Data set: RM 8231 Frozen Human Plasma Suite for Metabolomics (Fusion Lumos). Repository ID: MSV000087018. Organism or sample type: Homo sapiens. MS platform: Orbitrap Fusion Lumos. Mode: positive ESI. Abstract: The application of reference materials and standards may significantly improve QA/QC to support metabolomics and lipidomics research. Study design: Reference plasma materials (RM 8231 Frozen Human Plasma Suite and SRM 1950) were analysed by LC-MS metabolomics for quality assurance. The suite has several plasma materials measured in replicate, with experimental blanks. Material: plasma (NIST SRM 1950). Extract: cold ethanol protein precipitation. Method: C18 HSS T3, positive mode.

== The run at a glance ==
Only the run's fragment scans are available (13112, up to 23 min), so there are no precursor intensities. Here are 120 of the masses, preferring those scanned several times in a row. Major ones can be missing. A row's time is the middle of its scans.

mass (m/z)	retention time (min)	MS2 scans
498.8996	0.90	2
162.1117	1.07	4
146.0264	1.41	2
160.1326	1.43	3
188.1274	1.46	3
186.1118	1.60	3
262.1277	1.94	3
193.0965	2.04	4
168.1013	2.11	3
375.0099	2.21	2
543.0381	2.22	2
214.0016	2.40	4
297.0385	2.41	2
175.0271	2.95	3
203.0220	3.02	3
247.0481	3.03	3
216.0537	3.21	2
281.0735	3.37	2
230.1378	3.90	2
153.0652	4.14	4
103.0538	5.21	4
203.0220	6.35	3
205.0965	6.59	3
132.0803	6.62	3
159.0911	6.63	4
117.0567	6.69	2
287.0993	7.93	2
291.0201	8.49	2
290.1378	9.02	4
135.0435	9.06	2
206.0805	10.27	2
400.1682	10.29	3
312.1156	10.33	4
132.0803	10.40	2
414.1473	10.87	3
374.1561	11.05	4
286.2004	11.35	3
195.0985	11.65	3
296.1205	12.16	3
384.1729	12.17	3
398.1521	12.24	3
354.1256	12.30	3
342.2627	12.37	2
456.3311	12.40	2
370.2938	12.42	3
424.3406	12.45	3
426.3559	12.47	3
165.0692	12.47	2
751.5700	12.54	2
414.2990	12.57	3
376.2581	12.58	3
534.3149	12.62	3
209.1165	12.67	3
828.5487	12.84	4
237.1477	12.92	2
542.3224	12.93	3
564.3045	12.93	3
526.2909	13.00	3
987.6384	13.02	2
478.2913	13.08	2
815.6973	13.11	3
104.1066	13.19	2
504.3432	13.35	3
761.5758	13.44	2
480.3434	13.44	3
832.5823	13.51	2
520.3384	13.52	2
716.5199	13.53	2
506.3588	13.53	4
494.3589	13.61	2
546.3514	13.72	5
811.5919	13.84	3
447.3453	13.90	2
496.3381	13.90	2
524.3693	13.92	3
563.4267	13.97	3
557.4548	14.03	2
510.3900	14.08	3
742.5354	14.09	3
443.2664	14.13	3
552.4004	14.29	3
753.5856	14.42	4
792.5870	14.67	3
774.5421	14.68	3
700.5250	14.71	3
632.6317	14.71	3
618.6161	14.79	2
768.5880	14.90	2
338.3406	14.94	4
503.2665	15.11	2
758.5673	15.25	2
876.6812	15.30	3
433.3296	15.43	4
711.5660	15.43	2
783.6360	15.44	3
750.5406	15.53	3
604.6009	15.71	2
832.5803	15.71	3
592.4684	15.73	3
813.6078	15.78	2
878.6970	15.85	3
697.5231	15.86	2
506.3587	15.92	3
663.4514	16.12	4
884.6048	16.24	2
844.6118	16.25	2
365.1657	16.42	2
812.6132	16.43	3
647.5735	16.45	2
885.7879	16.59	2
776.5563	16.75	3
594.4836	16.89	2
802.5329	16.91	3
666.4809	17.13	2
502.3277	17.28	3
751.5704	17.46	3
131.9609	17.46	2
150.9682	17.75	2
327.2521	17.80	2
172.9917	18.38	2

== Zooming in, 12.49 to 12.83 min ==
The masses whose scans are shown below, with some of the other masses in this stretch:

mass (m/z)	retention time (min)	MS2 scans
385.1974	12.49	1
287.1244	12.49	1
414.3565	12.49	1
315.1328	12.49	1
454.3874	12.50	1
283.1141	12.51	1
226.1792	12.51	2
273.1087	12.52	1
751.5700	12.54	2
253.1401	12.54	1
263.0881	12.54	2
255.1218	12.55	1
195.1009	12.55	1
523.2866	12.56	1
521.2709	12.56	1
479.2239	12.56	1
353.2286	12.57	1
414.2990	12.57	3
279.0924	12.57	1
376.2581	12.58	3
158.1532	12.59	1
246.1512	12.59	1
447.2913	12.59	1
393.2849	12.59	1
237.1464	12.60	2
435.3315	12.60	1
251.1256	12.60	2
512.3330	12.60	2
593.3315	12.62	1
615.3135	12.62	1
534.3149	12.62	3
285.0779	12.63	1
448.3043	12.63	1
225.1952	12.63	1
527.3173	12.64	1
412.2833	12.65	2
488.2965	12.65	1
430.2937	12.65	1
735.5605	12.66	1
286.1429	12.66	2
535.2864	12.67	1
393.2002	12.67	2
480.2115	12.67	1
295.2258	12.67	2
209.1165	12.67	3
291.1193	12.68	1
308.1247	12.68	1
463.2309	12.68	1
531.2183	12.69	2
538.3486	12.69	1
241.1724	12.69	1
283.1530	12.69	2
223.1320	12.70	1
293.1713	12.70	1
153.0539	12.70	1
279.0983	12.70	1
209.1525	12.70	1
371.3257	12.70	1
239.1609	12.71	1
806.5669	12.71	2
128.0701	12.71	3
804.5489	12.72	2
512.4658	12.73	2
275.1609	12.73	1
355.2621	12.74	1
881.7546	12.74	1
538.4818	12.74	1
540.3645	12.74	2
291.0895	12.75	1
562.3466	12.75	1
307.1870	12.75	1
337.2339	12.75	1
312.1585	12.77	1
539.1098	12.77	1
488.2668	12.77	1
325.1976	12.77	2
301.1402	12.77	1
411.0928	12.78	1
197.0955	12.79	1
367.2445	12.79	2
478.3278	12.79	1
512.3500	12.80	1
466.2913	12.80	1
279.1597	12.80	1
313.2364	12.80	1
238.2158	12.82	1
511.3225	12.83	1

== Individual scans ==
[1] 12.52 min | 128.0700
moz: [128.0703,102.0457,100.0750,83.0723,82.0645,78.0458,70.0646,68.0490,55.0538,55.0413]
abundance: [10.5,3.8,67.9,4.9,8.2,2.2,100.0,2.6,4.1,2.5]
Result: Precursor loses CO to 100.0750. Candidate ion formulas, none certain: C6H10NO2+, score 0.89. The first would be C6H9NO2 as [M+H]+. If C6H10NO2+: assigned product ions: 100.0750 C5H10NO+, 82.0645 C5H8N+, 70.0646 C4H8N+, 55.0538 C4H7+.

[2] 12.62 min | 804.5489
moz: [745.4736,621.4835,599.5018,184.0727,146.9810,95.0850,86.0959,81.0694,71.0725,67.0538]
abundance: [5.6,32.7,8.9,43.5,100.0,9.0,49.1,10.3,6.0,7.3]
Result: C44H80NNaO8P+; most likely C44H80NO8P as [M+Na]+. No structure assigned. Likely class: Glycerophospholipids.
Annotated peaks: m/z 745.4736 C41H71NaO8P+; m/z 621.4835 C41H65O4+; m/z 146.9810 C2H5NaO4P+; m/z 95.0850 C7H11+; m/z 86.0959 C5H12N+; m/z 81.0694 C6H9+; m/z 67.0538 C5H7+

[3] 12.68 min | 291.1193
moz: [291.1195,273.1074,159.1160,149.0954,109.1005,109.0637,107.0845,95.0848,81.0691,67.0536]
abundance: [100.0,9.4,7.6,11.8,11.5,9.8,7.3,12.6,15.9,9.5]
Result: Tentative composition C14H20NaO5+.
Annotated peaks: m/z 291.1195 precursor; m/z 273.1074 C14H18NaO4+; m/z 159.1160 C12H15+; m/z 149.0954 C10H13O+; m/z 109.1005 C8H13+; m/z 109.0637 C7H9O+; m/z 107.0845 C8H11+; m/z 95.0848 C7H11+; m/z 81.0691 C6H9+; m/z 67.0536 C5H7+

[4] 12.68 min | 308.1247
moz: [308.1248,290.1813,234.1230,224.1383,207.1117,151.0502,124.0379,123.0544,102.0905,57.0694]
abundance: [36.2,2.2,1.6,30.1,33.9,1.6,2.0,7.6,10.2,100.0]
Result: Likely Piperine, O=C(C=CC=Cc1ccc2c(c1)OCO2)N1CCCCC1 (C17H19NO3, [M+Na]+).
Ranked candidates for C17H19NO3 [M+Na]+: Piperine, O=C(C=CC=Cc1ccc2c(c1)OCO2)N1CCCCC1: 80%; not listed: 20%
Annotated peaks: m/z 308.1248 precursor; m/z 102.0905 C5H12NO+; m/z 57.0694 C4H9+

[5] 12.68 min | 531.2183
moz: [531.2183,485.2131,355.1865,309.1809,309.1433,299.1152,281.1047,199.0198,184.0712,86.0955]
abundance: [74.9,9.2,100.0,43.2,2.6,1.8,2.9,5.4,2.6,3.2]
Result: C26H36NaO10+; most likely C26H36O10 as [M+Na]+. No structure assigned.
Annotated peaks: m/z 531.2183 precursor; m/z 355.1865 C20H28NaO4+; m/z 309.1809 C19H26NaO2+; m/z 199.0198 C6H8NaO6+

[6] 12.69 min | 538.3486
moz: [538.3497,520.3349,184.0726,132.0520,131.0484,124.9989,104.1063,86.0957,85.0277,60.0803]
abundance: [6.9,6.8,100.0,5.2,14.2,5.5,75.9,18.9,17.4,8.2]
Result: Likely the lipid LPC 18:1;O (C26H52NO8P, [M+H]+).
Annotated peaks: m/z 538.3497 precursor; m/z 520.3349 C26H51NO7P+; m/z 184.0726 C5H15NO4P+; m/z 131.0484 C9H7O+; m/z 124.9989 C2H6O4P+; m/z 104.1063 C5H14NO+; m/z 86.0957 C5H12N+; m/z 85.0277 C4H5O2+; m/z 60.0803 C3H10N+

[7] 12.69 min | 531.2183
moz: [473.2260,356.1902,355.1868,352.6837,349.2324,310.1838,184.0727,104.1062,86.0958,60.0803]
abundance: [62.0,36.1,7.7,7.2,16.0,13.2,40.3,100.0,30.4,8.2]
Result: Fragments with one fitting formula: 104.1062 C5H14NO+, 86.0958 C5H12N+, 60.0803 C3H10N+. Commonly read as 104.1062 (choline), though other structures fit.

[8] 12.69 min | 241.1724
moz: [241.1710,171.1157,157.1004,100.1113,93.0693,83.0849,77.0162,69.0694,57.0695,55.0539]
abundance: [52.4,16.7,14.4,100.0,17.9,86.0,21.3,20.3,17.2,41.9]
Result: Likely N,N'-Dicyclohexylthiourea, S=C(NC1CCCCC1)NC1CCCCC1 (C13H24N2S, [M+H]+).
Ranked candidates for C13H24N2S [M+H]+: N,N'-Dicyclohexylthiourea, S=C(NC1CCCCC1)NC1CCCCC1: 83%; not listed: 17%
Annotated peaks: m/z 241.1710 precursor; m/z 100.1113 C6H14N+; m/z 93.0693 C7H9+; m/z 83.0849 C6H11+; m/z 69.0694 C5H9+; m/z 57.0695 C4H9+; m/z 55.0539 C4H7+

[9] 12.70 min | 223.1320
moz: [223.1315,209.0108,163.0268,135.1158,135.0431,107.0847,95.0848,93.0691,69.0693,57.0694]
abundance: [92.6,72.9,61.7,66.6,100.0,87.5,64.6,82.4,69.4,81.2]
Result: C13H19O3+; most likely C13H18O3 as [M+H]+. No structure assigned.
Annotated peaks: m/z 223.1315 precursor; m/z 135.1158 C10H15+; m/z 135.0431 C8H7O2+; m/z 107.0847 C8H11+; m/z 95.0848 C7H11+; m/z 93.0691 C7H9+; m/z 69.0693 C5H9+; m/z 57.0694 C4H9+

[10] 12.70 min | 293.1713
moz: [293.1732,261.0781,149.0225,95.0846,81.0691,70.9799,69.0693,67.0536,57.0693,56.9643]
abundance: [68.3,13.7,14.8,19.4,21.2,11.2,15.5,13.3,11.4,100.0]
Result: Tentative composition C15H26NaO4+. Another ion of the same compound would help confirm this.

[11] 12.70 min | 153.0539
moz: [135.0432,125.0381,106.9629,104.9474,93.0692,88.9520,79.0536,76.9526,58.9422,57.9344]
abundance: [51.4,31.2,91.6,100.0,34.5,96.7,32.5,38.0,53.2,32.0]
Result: C8H9O3+; most likely C8H8O3 as [M+H]+. No structure assigned. Some main peaks are unassigned, so the spectrum may be mixed.

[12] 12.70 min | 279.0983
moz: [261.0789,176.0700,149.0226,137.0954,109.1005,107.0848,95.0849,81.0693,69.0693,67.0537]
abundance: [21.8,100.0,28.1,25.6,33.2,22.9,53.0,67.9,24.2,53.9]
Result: Fragments with one fitting formula: 137.0954 C9H13O+, 109.1005 C8H13+, 107.0848 C8H11+, 95.0849 C7H11+, 81.0693 C6H9+, 69.0693 C5H9+, 67.0537 C5H7+.

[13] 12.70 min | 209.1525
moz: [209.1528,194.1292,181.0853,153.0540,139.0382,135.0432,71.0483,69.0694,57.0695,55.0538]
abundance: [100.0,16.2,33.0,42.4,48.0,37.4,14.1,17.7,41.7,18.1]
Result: Tentative composition C13H21O2+.
Annotated peaks: m/z 209.1528 precursor; m/z 194.1292 C12H18O2+•; m/z 71.0483 C4H7O+; m/z 69.0694 C5H9+; m/z 57.0695 C4H9+; m/z 55.0538 C4H7+

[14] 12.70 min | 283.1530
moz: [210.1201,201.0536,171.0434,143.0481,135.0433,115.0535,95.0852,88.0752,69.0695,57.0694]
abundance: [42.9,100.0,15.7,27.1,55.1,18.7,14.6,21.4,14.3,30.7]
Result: Tentative composition C15H23O5+. Some main peaks are unassigned, so the spectrum may be mixed.

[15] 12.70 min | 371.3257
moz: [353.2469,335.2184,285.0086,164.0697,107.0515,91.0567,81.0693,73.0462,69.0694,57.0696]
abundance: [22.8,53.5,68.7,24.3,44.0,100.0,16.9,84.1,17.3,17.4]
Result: Fragments with one fitting formula: 81.0693 C6H9+, 69.0694 C5H9+, 57.0696 C4H9+.

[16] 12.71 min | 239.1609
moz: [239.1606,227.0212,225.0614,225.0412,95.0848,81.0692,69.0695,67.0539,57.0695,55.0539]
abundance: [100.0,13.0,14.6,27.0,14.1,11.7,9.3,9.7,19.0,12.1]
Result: C12H24NaO3+; most likely C12H24O3 as [M+Na]+. No structure assigned.
Annotated peaks: m/z 239.1606 precursor; m/z 95.0848 C7H11+; m/z 81.0692 C6H9+; m/z 69.0695 C5H9+; m/z 67.0539 C5H7+; m/z 57.0695 C4H9+; m/z 55.0539 C4H7+

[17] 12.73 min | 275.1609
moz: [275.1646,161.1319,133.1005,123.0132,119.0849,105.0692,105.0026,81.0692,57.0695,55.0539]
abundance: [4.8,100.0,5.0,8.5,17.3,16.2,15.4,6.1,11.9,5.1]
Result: C15H24NaO3+; most likely C15H24O3 as [M+Na]+. No structure assigned.
Annotated peaks: m/z 161.1319 C12H17+; m/z 133.1005 C10H13+; m/z 119.0849 C9H11+; m/z 105.0692 C8H9+; m/z 81.0692 C6H9+; m/z 57.0695 C4H9+; m/z 55.0539 C4H7+

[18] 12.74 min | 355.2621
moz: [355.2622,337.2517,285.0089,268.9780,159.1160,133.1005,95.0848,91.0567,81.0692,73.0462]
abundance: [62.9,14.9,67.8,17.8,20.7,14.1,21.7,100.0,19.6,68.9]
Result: Ion formula C24H35O2+; adduct and structure open. A better scan would help confirm this.

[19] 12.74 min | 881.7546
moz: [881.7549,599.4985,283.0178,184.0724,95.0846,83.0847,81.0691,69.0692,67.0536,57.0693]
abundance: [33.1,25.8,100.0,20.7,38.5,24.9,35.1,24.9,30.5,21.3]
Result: Tentative composition C55H102NaO6+.
Annotated peaks: m/z 881.7549 precursor; m/z 95.0846 C7H11+; m/z 83.0847 C6H11+; m/z 81.0691 C6H9+; m/z 69.0692 C5H9+; m/z 67.0536 C5H7+; m/z 57.0693 C4H9+

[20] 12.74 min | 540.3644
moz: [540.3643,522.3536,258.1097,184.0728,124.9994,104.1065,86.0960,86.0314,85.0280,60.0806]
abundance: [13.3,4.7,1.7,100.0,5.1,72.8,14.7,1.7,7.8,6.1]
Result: C26H55NO8P+; most likely C26H54NO8P as [M+H]+. No structure assigned.
Annotated peaks: m/z 540.3643 precursor; m/z 184.0728 C5H15NO4P+; m/z 124.9994 C2H6O4P+; m/z 104.1065 C5H14NO+; m/z 86.0960 C5H12N+; m/z 85.0280 C4H5O2+; m/z 60.0806 C3H10N+

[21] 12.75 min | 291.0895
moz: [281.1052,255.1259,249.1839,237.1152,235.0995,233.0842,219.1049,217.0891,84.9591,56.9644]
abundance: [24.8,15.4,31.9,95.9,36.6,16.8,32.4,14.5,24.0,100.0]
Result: Likely calcium adduct ion: CaC14H19O4+.

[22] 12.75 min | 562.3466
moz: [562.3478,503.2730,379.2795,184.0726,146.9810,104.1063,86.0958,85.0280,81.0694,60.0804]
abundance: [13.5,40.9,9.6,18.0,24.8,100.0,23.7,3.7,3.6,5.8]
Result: Elutes with scan 20, and the two masses fit one molecule, C26H54NO8P, as [M+H]+ there and [M+Na]+ here. Tentatively the lipid LPC 18:0;O (C26H54NO8P, [M+Na]+).
Annotated peaks: m/z 562.3478 precursor; m/z 379.2795 C21H40NaO4+; m/z 146.9810 C2H5NaO4P+; m/z 104.1063 C5H14NO+; m/z 86.0958 C5H12N+; m/z 60.0804 C3H10N+

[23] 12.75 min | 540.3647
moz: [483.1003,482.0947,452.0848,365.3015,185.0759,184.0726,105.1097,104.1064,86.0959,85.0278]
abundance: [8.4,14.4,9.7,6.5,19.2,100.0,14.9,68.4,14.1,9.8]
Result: Appears at about the same time as scan 22, and together they fit one molecule, C26H54NO8P, as [M+Na]+ there and [M+H]+ here. Tentatively the lipid LPC 18:0;O (C26H54NO8P, [M+H]+).
Annotated peaks: m/z 365.3015 C23H41O3+; m/z 184.0726 C5H15NO4P+; m/z 104.1064 C5H14NO+; m/z 86.0959 C5H12N+; m/z 85.0278 C4H5O2+

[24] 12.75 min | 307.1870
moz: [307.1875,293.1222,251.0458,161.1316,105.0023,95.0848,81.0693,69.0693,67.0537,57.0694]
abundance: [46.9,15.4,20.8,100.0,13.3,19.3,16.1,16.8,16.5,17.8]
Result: Tentative composition C18H27O4+.
Annotated peaks: m/z 307.1875 precursor; m/z 161.1316 C12H17+; m/z 95.0848 C7H11+; m/z 81.0693 C6H9+; m/z 69.0693 C5H9+; m/z 67.0537 C5H7+; m/z 57.0694 C4H9+

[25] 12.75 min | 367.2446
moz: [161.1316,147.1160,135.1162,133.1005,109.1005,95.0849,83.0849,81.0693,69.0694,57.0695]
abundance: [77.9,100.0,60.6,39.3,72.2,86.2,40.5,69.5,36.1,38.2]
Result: Fragments with one fitting formula: 161.1316 C12H17+, 147.1160 C11H15+, 135.1162 C10H15+, 133.1005 C10H13+, 109.1005 C8H13+, 95.0849 C7H11+, 83.0849 C6H11+, 81.0693 C6H9+, 69.0694 C5H9+, 57.0695 C4H9+. Candidate ion formulas, none certain: C19H36NaO5+, score 0.09; C25H35S+, score 0.08.

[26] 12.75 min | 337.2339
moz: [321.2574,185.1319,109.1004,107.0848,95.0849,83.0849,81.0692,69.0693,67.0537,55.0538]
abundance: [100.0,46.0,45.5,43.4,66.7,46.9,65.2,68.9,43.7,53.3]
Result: C18H34NaO4+; most likely C18H34O4 as [M+Na]+. No structure assigned. A better scan would help confirm this.
Annotated peaks: m/z 185.1319 C14H17+; m/z 109.1004 C8H13+; m/z 107.0848 C8H11+; m/z 95.0849 C7H11+; m/z 83.0849 C6H11+; m/z 81.0692 C6H9+; m/z 69.0693 C5H9+; m/z 67.0537 C5H7+; m/z 55.0538 C4H7+

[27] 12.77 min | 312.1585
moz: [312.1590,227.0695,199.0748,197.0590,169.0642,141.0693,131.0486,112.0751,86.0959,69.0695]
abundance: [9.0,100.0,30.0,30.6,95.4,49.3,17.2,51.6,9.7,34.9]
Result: Likely Piperettine, O=C(C=CC=CC=Cc1ccc2c(c1)OCO2)N1CCCCC1 (C19H21NO3, [M+H]+).
Ranked candidates for C19H21NO3 [M+H]+: Piperettine, O=C(C=CC=CC=Cc1ccc2c(c1)OCO2)N1CCCCC1: 71%; not listed: 29%
Annotated peaks: m/z 312.1590 precursor; m/z 227.0695 C14H11O3+; m/z 199.0748 C13H11O2+; m/z 197.0590 C13H9O2+; m/z 169.0642 C12H9O+; m/z 141.0693 C11H9+; m/z 131.0486 C9H7O+; m/z 112.0751 C6H10NO+; m/z 86.0959 C5H12N+; m/z 69.0695 C5H9+

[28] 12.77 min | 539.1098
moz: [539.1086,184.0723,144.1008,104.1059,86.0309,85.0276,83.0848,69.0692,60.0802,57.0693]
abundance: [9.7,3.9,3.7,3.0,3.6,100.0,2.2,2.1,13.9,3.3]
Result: Fragments with one fitting formula: 85.0276 C4H5O2+, 60.0802 C3H10N+. Commonly read as 85.0276 (the acylcarnitine marker), though other structures fit. Candidate ion formulas, none certain: C26H23N2O9S+, score 0.31.

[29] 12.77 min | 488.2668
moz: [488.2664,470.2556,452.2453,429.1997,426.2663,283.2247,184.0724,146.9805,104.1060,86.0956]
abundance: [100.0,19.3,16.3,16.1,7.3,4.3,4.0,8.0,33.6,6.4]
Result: Precursor loses H2O to 470.2556. Fragments with one fitting formula: 104.1060 C5H14NO+, 86.0956 C5H12N+. Commonly read as 104.1060 (choline), though other structures fit.

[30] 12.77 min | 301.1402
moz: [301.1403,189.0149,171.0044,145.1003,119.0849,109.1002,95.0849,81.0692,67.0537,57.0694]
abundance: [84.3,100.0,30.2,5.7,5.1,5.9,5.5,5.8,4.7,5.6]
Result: [M+Na]+ of C16H22O4; probably MEHP, CCCCC(CC)COC(=O)c1ccccc1C(=O)O or a near isomer.
Ranked candidates for C16H22O4 [M+Na]+: MEHP, CCCCC(CC)COC(=O)c1ccccc1C(=O)O: 40%; Octyl hydrogen phthalate, CCCCCCCCOC(=O)c1ccccc1C(=O)O: 3%; Dibutyl phthalate, CCCCOC(=O)c1ccccc1C(=O)OCCCC: 3%; not listed: 54%
Annotated peaks: m/z 301.1403 precursor; m/z 189.0149 C8H6NaO4+; m/z 145.1003 C11H13+; m/z 119.0849 C9H11+; m/z 109.1002 C8H13+; m/z 95.0849 C7H11+; m/z 81.0692 C6H9+; m/z 67.0537 C5H7+; m/z 57.0694 C4H9+

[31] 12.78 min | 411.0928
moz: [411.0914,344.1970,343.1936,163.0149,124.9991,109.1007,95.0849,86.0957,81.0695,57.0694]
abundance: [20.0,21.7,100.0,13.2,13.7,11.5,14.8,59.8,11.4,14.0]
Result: Fragments with one fitting formula: 109.1007 C8H13+, 95.0849 C7H11+, 86.0957 C5H12N+, 81.0695 C6H9+, 57.0694 C4H9+.

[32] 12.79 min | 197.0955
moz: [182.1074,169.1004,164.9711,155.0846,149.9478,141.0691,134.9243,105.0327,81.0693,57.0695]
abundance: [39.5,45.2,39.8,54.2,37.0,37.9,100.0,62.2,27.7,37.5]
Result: C14H13O+; most likely C14H12O as [M+H]+. No structure assigned.
Annotated peaks: m/z 169.1004 C13H13+; m/z 155.0846 C12H11+; m/z 141.0691 C11H9+; m/z 105.0327 C7H5O+; m/z 81.0693 C6H9+

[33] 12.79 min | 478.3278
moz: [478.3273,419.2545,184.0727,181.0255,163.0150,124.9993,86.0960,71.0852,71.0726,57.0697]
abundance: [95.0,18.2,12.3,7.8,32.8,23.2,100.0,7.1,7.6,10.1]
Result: Tentatively the lipid LPC 16:0 (C24H50NO7P, [M+H-H2O]+).
Annotated peaks: m/z 478.3273 precursor; m/z 184.0727 C5H15NO4P+; m/z 181.0255 C5H10O5P+; m/z 163.0150 C5H8O4P+; m/z 124.9993 C2H6O4P+; m/z 86.0960 C5H12N+; m/z 71.0852 C5H11+; m/z 57.0697 C4H9+

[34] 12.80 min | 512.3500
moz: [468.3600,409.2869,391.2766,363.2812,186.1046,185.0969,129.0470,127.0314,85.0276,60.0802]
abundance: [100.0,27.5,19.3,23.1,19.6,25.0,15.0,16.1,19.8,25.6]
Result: C27H50N3O4S+; most likely C27H50N3O4S as [M]+. No structure assigned.
Ranked candidates for C27H50N3O4S [M]+: CCCCCCCCCCCCCCCCC(Sc1ncc(CC(C(=O)O)[N+](C)(C)C)[nH]1)C(=O)O (in silico): 17%; not listed: 83%
Annotated peaks: m/z 468.3600 C26H50N3O2S+; m/z 363.2812 C22H39N2S+; m/z 186.1046 C8H16N3S+; m/z 129.0470 C5H9N2S+; m/z 127.0314 C5H7N2S+; m/z 85.0276 C4H5O2+; m/z 60.0802 C3H10N+

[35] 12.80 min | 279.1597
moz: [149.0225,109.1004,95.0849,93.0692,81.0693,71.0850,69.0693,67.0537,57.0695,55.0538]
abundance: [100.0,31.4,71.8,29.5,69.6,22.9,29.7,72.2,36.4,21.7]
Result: C16H23O4+; most likely C16H22O4 as [M+H]+. No structure assigned. Likely class: Benzene and substituted derivatives.
Annotated peaks: m/z 149.0225 C8H5O3+; m/z 109.1004 C8H13+; m/z 95.0849 C7H11+; m/z 93.0692 C7H9+; m/z 81.0693 C6H9+; m/z 71.0850 C5H11+; m/z 69.0693 C5H9+; m/z 67.0537 C5H7+; m/z 57.0695 C4H9+; m/z 55.0538 C4H7+

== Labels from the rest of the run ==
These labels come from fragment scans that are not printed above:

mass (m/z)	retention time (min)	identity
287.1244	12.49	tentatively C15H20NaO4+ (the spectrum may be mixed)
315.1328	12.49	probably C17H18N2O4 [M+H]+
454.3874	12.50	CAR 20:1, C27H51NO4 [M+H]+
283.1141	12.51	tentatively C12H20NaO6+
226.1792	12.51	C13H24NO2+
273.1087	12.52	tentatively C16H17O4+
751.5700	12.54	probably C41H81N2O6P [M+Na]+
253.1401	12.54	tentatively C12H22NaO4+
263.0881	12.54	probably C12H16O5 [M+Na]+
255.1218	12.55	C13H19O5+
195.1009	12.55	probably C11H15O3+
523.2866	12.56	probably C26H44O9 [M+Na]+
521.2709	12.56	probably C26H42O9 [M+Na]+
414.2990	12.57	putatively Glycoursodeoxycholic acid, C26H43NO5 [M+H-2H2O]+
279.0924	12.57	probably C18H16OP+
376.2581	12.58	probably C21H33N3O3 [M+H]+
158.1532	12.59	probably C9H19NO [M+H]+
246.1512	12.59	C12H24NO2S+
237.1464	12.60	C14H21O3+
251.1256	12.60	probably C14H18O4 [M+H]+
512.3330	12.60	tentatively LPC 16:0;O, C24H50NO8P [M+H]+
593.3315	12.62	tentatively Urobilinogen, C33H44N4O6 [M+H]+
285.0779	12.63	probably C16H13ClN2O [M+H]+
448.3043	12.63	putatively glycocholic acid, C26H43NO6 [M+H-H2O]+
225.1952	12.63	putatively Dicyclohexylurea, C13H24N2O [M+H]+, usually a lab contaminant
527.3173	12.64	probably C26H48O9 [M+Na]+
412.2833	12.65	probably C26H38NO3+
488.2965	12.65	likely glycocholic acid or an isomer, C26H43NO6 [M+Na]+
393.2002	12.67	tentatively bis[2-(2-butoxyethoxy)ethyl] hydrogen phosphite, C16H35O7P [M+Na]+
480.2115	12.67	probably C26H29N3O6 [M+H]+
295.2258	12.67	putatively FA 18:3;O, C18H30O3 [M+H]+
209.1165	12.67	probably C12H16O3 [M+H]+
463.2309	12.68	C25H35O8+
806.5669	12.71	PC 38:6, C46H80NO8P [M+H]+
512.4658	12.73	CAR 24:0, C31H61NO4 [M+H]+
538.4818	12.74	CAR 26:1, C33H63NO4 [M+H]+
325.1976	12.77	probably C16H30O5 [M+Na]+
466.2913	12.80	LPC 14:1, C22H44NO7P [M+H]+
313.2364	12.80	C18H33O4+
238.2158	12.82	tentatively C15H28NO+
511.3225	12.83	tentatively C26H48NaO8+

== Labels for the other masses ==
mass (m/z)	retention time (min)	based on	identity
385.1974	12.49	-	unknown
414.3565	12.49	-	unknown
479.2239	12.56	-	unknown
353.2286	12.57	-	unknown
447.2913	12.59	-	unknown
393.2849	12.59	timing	probably [M+NH4]+ of the molecule that gives 376.2581 (C21H33N3O3)
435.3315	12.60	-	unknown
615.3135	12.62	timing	probably [M+Na]+ of the molecule that gives 593.3315 (tentatively Urobilinogen)
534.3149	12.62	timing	probably [M+Na]+ of the molecule that gives 512.3330 (tentatively LPC 16:0;O)
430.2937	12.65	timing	probably [M+H-2H2O]+ of the molecule that gives 448.3043 (putatively glycocholic acid)
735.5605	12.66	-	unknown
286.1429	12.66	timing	probably [M+H]+ of the molecule that gives 308.1247 (likely Piperine)
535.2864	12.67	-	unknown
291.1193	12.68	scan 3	tentatively C14H20NaO5+
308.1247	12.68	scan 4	likely Piperine, C17H19NO3 [M+Na]+
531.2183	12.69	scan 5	probably C26H36O10 [M+Na]+
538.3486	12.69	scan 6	likely LPC 18:1;O, C26H52NO8P [M+H]+
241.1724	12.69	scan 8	likely N,N'-Dicyclohexylthiourea, C13H24N2S [M+H]+, usually a lab contaminant
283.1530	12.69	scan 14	tentatively C15H23O5+ (the spectrum may be mixed)
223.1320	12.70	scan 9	probably C13H18O3 [M+H]+
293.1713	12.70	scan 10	tentatively C15H26NaO4+
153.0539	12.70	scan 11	probably C8H8O3 [M+H]+ (the spectrum may be mixed)
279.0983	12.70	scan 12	unknown
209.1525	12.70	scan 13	tentatively C13H21O2+
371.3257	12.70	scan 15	unknown
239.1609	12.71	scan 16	probably C12H24O3 [M+Na]+
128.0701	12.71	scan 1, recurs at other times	unknown (perhaps background, or a peak's tail)
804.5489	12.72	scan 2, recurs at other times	probably C44H80NO8P [M+Na]+ (perhaps background, or a peak's tail)
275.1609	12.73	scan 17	probably C15H24O3 [M+Na]+
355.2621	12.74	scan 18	probably C24H35O2+
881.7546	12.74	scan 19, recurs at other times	tentatively C55H102NaO6+ (perhaps background, or a peak's tail)
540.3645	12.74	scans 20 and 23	tentatively LPC 18:0;O, C26H54NO8P [M+H]+
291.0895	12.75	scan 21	probably a calcium adduct ion
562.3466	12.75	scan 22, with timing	probably [M+Na]+ of the molecule that gives 540.3645 (tentatively LPC 18:0;O)
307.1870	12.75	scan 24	tentatively C18H27O4+
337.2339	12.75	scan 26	probably C18H34O4 [M+Na]+
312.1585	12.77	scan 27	likely Piperettine, C19H21NO3 [M+H]+
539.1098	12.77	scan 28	unknown
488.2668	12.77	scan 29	unknown
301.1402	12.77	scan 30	likely MEHP or an isomer, C16H22O4 [M+Na]+, usually a lab contaminant
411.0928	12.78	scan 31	unknown
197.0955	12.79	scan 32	probably C14H12O [M+H]+
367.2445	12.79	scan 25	unknown
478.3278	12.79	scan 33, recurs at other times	tentatively LPC 16:0, C24H50NO7P [M+H-H2O]+ (perhaps background, or a peak's tail)
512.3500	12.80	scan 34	probably C27H50N3O4S [M]+
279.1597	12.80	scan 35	probably C16H22O4 [M+H]+

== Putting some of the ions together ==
- At 12.58 min, 2 masses probably come from one molecule, C21H33N3O3: 376.2581 [M+H]+ and 393.2849 [M+NH4]+.
- At 12.60 min, 2 masses probably come from one molecule, tentatively LPC 16:0;O (C24H50NO8P): 512.3330 [M+H]+ and 534.3149 [M+Na]+.
- At 12.62 min, 2 masses probably come from one molecule, tentatively Urobilinogen (C33H44N4O6): 593.3315 [M+H]+ and 615.3135 [M+Na]+.
- At 12.63 min, 2 masses probably come from one molecule, putatively glycocholic acid (C26H43NO6): 448.3043 [M+H-H2O]+ and 430.2937 [M+H-2H2O]+.
- At 12.68 min, 2 masses probably come from one molecule, likely Piperine (C17H19NO3): 308.1247 [M+Na]+ and 286.1429 [M+H]+.
- At 12.74 min, 2 masses probably come from one molecule, tentatively LPC 18:0;O (C26H54NO8P): 540.3645 [M+H]+ and 562.3466 [M+Na]+.